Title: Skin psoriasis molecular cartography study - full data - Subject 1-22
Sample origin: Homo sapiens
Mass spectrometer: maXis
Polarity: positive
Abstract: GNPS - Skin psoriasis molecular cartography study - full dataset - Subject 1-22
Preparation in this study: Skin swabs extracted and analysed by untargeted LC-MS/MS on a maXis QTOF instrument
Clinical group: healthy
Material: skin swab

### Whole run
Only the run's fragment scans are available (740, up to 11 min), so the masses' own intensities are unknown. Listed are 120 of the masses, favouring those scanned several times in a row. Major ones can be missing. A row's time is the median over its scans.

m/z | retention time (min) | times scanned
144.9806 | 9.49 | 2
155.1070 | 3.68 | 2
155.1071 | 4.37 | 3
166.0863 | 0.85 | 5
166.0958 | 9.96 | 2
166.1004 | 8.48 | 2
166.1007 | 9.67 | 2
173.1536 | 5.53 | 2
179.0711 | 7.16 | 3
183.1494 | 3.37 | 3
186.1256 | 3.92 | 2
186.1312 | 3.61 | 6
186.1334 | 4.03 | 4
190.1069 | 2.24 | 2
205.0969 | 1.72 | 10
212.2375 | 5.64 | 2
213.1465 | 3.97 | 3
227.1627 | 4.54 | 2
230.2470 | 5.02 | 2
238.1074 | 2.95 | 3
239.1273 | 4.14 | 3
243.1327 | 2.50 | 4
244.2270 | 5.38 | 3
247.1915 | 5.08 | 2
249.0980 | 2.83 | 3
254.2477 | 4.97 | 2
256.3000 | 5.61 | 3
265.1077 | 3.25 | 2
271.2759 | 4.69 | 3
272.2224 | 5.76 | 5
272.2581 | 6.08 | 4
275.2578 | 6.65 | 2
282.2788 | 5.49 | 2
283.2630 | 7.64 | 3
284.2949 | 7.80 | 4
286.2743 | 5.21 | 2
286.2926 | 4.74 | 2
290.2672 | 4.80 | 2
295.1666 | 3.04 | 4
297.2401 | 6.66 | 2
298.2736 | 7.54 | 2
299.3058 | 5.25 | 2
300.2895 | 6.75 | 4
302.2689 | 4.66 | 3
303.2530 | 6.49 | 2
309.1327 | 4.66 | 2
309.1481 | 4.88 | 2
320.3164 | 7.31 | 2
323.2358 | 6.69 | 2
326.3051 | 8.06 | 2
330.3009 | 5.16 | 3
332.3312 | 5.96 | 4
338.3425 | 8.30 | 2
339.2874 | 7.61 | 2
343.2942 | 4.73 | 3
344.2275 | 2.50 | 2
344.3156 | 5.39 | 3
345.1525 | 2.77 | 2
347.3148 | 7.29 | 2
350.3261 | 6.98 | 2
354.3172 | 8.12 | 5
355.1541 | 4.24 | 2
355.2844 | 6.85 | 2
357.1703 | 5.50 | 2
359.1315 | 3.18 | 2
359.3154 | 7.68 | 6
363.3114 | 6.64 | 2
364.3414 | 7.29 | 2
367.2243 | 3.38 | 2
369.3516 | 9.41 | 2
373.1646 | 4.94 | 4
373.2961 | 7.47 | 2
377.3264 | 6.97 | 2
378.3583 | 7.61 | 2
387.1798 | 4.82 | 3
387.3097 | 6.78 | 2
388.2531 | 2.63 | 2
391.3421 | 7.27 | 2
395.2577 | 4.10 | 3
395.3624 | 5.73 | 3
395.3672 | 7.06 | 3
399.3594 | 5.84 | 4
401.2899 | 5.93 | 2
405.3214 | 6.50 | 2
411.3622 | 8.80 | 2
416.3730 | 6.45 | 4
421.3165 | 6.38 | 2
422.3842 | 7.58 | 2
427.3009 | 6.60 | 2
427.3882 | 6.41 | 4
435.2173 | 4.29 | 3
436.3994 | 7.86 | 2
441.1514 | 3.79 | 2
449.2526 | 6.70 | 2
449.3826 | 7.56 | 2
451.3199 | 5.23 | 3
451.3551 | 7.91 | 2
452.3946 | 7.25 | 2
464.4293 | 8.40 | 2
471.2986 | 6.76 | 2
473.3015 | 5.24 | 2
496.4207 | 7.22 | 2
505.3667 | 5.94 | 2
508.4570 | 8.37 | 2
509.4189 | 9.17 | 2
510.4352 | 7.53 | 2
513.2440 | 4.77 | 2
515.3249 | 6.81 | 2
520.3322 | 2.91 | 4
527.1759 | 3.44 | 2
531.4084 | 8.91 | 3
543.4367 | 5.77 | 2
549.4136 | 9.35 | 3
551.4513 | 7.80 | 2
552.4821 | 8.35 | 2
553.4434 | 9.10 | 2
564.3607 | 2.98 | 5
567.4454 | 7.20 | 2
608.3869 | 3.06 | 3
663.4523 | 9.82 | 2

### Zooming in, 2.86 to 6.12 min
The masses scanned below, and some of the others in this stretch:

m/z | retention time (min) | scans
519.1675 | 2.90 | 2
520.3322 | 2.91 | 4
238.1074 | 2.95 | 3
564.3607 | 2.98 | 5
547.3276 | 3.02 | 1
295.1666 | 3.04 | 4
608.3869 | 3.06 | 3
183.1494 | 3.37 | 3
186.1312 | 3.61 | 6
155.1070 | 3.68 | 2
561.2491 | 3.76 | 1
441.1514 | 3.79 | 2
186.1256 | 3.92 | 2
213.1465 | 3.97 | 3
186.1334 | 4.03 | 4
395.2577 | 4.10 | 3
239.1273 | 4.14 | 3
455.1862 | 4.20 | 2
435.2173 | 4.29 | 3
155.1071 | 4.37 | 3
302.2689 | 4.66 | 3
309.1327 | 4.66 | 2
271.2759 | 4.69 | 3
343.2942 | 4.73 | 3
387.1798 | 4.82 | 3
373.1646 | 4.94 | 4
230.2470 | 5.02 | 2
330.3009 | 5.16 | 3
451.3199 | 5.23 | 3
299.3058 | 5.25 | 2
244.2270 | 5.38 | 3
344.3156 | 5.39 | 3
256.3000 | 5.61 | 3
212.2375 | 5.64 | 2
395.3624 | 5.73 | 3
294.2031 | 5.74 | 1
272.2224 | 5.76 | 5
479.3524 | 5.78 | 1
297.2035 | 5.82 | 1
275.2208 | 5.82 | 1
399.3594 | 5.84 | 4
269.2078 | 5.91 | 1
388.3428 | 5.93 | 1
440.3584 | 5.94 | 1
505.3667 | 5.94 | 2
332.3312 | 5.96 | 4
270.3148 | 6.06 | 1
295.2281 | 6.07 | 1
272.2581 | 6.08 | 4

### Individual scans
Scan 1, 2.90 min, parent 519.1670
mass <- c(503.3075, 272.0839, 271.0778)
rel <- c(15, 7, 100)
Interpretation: Tentative composition C20H32NaO14+. This ion alone may not settle the call. (p = 0.70).
Assigned peaks: m/z 271.0778 C10H16NaO7+

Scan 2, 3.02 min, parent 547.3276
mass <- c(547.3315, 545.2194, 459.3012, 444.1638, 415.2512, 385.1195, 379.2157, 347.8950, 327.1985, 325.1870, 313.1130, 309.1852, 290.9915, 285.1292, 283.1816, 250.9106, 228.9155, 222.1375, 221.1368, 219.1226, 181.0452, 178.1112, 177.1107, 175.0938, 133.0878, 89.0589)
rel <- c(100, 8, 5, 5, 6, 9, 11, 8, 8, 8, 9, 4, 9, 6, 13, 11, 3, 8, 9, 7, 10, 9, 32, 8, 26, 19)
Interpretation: Ion formula C24H51O13+; adduct and structure open. This scan alone may not settle the call.

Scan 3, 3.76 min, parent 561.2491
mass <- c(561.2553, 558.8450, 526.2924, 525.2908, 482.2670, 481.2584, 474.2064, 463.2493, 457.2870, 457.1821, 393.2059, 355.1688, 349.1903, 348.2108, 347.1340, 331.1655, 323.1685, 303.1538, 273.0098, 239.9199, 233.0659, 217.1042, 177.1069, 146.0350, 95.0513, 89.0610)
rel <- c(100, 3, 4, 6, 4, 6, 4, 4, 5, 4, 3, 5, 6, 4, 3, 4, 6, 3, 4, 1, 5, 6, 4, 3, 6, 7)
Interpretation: Ion formula C24H42NaO13+; adduct and structure open. This ion alone may not settle the call.

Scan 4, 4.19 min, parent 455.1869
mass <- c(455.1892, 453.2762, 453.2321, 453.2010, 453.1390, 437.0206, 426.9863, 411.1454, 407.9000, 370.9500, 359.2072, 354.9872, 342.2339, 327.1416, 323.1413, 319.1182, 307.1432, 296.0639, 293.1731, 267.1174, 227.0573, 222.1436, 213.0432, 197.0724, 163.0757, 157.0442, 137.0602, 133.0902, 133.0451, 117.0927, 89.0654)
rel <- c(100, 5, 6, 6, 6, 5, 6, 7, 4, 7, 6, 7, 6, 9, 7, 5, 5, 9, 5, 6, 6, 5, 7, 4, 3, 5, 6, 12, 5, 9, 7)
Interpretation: Tentative composition C20H32NaO10+. This ion alone may not settle the call.

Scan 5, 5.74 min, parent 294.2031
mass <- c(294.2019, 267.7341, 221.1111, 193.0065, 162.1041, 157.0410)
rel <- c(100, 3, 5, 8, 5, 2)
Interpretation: Ion formula C15H29NNaO3+; adduct and structure open. This ion alone may not settle the call.

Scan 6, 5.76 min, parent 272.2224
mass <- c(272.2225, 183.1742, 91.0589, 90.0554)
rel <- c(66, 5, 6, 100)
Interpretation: [M+H]+ of C15H29NO3; probably 2-(dodecanoylamino)propanoic acid, CCCCCCCCCCCC(=O)NC(C)C(=O)O or a near isomer. (p = 0.82). Likely class: Carboxylic acids and derivatives.
Assigned peaks: m/z 90.0554 C3H8NO2+; m/z 183.1742 C12H23O+ (C3H7NO2 lost); m/z 272.2225 C15H30NO3+ (precursor)
Candidates for C15H29NO3 [M+H]+, with the chance of each: 2-(dodecanoylamino)propanoic acid, CCCCCCCCCCCC(=O)NC(C)C(=O)O: 0.40; N-Dodecanoyl-N-methylglycine, CCCCCCCCCCCC(=O)N(C)CC(=O)O: 0.17; something else: 0.43

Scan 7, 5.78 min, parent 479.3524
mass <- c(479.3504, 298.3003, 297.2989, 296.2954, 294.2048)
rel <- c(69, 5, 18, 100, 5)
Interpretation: [M+H]+ of C24H50N2O5S; probably CCCCCCCCCCCCCCCC(=O)NCCC[N+](C)(C)CC(O)CS(=O)(=O)[O-] or a near isomer. This scan alone may not settle the call. (p = 0.72).
Assigned peaks: m/z 296.2954 C19H38NO+; m/z 479.3504 C24H51N2O5S+ (precursor)

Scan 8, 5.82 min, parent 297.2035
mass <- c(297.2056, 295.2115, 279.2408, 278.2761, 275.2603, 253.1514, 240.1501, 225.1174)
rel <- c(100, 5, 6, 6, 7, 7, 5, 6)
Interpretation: Ion formula C15H30NaO4+; adduct and structure open. This ion alone may not settle the call.

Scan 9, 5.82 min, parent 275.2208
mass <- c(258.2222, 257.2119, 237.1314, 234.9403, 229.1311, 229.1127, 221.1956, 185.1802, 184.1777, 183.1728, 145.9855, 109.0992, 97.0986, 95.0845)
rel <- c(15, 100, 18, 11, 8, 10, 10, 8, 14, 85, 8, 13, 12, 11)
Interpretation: Probably MG 12:0, C15H30O4, as [M+H]+. This scan alone may not settle the call. (p = 0.74).
Assigned peaks: m/z 95.0845 C7H11+; m/z 183.1728 C12H23O+ (C3H8O3 lost); m/z 257.2119 C15H29O3+ (H2O lost)

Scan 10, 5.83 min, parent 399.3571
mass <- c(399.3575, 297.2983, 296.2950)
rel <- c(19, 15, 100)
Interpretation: [M+H]+ of C23H46N2O3; probably pendecamaine, CCCCCCCCCCCCCCCC(=O)NCCC[N+](C)(C)CC(=O)[O-] or a near isomer. (p = 0.80). Likely class: Carboxylic acids and derivatives.
Assigned peaks: m/z 296.2950 C19H38NO+; m/z 399.3575 C23H47N2O3+ (precursor)

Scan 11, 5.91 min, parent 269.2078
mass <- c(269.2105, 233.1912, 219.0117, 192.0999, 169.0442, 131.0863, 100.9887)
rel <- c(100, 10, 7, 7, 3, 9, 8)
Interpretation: Tentative composition C14H30NaO3+. This ion alone may not settle the call.

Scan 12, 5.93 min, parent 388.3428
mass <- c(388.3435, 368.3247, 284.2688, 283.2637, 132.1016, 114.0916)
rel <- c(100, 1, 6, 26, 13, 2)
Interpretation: [M+H]+ of C22H45NO4; a weak lead is 2-[bis(2-hydroxyethyl)amino]ethyl hexadecanoate, CCCCCCCCCCCCCCCC(=O)OCCN(CCO)CCO or something close to it. (p = 0.70). Likely class: Fatty Acyls.
Assigned peaks: m/z 114.0916 C6H12NO+; m/z 132.1016 C6H14NO2+; m/z 283.2637 C18H35O2+; m/z 388.3435 C22H46NO4+ (precursor)

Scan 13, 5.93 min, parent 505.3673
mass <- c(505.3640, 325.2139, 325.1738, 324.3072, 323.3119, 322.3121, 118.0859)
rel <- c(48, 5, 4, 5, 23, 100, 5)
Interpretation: Tentative composition C26H53N2O5S+. (p = 0.51).
Assigned peaks: m/z 118.0859 C5H12NO2+; m/z 322.3121 C21H40NO+; m/z 325.2139 C14H33N2O4S+; m/z 505.3640 C26H53N2O5S+ (precursor)
Candidates, with the chance of each: CCCCCCCCC=CCCCCCCCC(=O)NCCC[N+](C)(C)CC(O)CS(=O)(=O)[O-] as [M+H]+: 0.24; CCCCCCCCC=CCCCCCCCC(=O)NCCC[N+](C)(C)CC(O)CS(=O)(=O)O as [M]+: 0.05; something else: 0.71

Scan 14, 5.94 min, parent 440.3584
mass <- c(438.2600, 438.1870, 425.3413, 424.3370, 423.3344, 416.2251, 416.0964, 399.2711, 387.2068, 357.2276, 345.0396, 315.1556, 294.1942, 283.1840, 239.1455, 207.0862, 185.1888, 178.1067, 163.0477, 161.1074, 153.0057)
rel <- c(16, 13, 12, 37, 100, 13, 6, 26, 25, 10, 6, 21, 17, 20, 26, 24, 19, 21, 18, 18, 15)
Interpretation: Ion formula C22H50NO7+; adduct and structure open. This scan alone may not settle the call.

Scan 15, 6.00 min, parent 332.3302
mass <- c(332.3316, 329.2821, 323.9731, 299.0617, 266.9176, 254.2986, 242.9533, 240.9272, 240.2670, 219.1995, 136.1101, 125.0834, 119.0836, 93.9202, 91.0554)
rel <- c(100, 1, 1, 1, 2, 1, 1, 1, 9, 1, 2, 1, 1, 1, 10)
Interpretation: Ion formula C23H42N+; adduct and structure open. This scan alone may not settle the call.

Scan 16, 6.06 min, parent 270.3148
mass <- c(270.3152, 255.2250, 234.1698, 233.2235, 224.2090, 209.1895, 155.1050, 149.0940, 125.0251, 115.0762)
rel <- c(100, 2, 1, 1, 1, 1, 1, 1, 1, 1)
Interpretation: Tentative composition C18H40N+.

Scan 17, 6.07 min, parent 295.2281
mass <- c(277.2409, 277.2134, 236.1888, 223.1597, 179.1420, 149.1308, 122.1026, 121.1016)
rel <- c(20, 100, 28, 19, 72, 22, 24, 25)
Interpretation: Ion formula C18H31O3+; adduct and structure open. This scan alone may not settle the call.

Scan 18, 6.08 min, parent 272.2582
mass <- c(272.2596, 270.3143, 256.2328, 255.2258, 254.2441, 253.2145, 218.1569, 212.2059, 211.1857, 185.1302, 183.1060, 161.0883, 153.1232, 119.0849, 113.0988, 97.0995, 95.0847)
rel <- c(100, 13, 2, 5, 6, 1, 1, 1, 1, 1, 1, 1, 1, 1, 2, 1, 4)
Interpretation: Ion formula C16H34NO2+; adduct and structure open. This scan alone may not settle the call.

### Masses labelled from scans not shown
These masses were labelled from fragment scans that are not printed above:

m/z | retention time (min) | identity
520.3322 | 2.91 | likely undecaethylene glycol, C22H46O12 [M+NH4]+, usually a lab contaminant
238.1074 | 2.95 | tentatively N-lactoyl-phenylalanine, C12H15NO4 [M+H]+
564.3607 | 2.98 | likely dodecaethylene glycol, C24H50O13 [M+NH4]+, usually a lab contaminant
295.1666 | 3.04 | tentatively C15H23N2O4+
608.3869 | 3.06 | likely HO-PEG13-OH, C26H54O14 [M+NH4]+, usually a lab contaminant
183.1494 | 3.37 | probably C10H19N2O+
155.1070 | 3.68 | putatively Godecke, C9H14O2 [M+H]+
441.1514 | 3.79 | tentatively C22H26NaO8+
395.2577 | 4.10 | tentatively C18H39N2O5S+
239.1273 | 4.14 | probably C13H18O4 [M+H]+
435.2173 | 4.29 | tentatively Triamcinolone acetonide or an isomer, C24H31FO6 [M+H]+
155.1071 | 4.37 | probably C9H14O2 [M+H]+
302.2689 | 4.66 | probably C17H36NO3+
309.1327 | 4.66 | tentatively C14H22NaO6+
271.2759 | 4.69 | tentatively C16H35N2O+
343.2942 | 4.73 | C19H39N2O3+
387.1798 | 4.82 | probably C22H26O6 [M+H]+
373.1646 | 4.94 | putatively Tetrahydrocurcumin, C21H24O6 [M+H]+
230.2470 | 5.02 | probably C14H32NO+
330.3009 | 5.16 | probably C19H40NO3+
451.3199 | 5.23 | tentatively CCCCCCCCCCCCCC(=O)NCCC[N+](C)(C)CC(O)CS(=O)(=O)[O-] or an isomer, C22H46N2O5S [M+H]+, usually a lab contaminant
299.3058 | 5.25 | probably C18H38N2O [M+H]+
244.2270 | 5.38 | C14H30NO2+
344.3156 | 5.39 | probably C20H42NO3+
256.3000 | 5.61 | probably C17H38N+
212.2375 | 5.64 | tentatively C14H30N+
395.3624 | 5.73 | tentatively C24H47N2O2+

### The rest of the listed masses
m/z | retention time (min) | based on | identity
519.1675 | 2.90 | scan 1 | tentatively C20H32NaO14+
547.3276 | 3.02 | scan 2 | probably C24H51O13+
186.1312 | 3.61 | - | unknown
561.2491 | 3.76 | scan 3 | probably C24H42NaO13+
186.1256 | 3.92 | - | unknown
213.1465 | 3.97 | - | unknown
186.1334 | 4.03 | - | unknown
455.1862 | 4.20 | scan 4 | tentatively C20H32NaO10+
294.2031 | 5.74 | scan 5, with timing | probably [M+Na]+ of the molecule that gives 272.2224 (likely 2-(dodecanoylamino)propanoic acid or an isomer)
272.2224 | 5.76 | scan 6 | likely 2-(dodecanoylamino)propanoic acid or an isomer, C15H29NO3 [M+H]+
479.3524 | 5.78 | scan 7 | likely CCCCCCCCCCCCCCCC(=O)NCCC[N+](C)(C)CC(O)CS(=O)(=O)[O-] or an isomer, C24H50N2O5S [M+H]+, usually a lab contaminant
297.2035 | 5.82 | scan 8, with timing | probably [M+Na]+ of the molecule that gives 275.2208 (likely MG 12:0)
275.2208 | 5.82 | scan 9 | likely MG 12:0, C15H30O4 [M+H]+
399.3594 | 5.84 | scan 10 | likely pendecamaine or an isomer, C23H46N2O3 [M+H]+, usually a lab contaminant
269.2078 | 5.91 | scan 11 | tentatively C14H30NaO3+
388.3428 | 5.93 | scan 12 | tentatively 2-[bis(2-hydroxyethyl)amino]ethyl hexadecanoate or an isomer, C22H45NO4 [M+H]+, usually a lab contaminant
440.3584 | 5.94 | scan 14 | probably C22H50NO7+
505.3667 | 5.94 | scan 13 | tentatively C26H53N2O5S+
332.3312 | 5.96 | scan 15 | probably C23H42N+
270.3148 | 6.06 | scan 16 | tentatively C18H40N+
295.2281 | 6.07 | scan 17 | probably C18H31O3+
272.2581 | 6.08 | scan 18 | probably C16H34NO2+

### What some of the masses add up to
- At 5.76 min, 2 masses probably come from one molecule, likely 2-(dodecanoylamino)propanoic acid or an isomer (C15H29NO3): 272.2224 [M+H]+ and 294.2031 [M+Na]+.
- At 5.82 min, 2 masses probably come from one molecule, likely MG 12:0 (C15H30O4): 275.2208 [M+H]+ and 297.2035 [M+Na]+.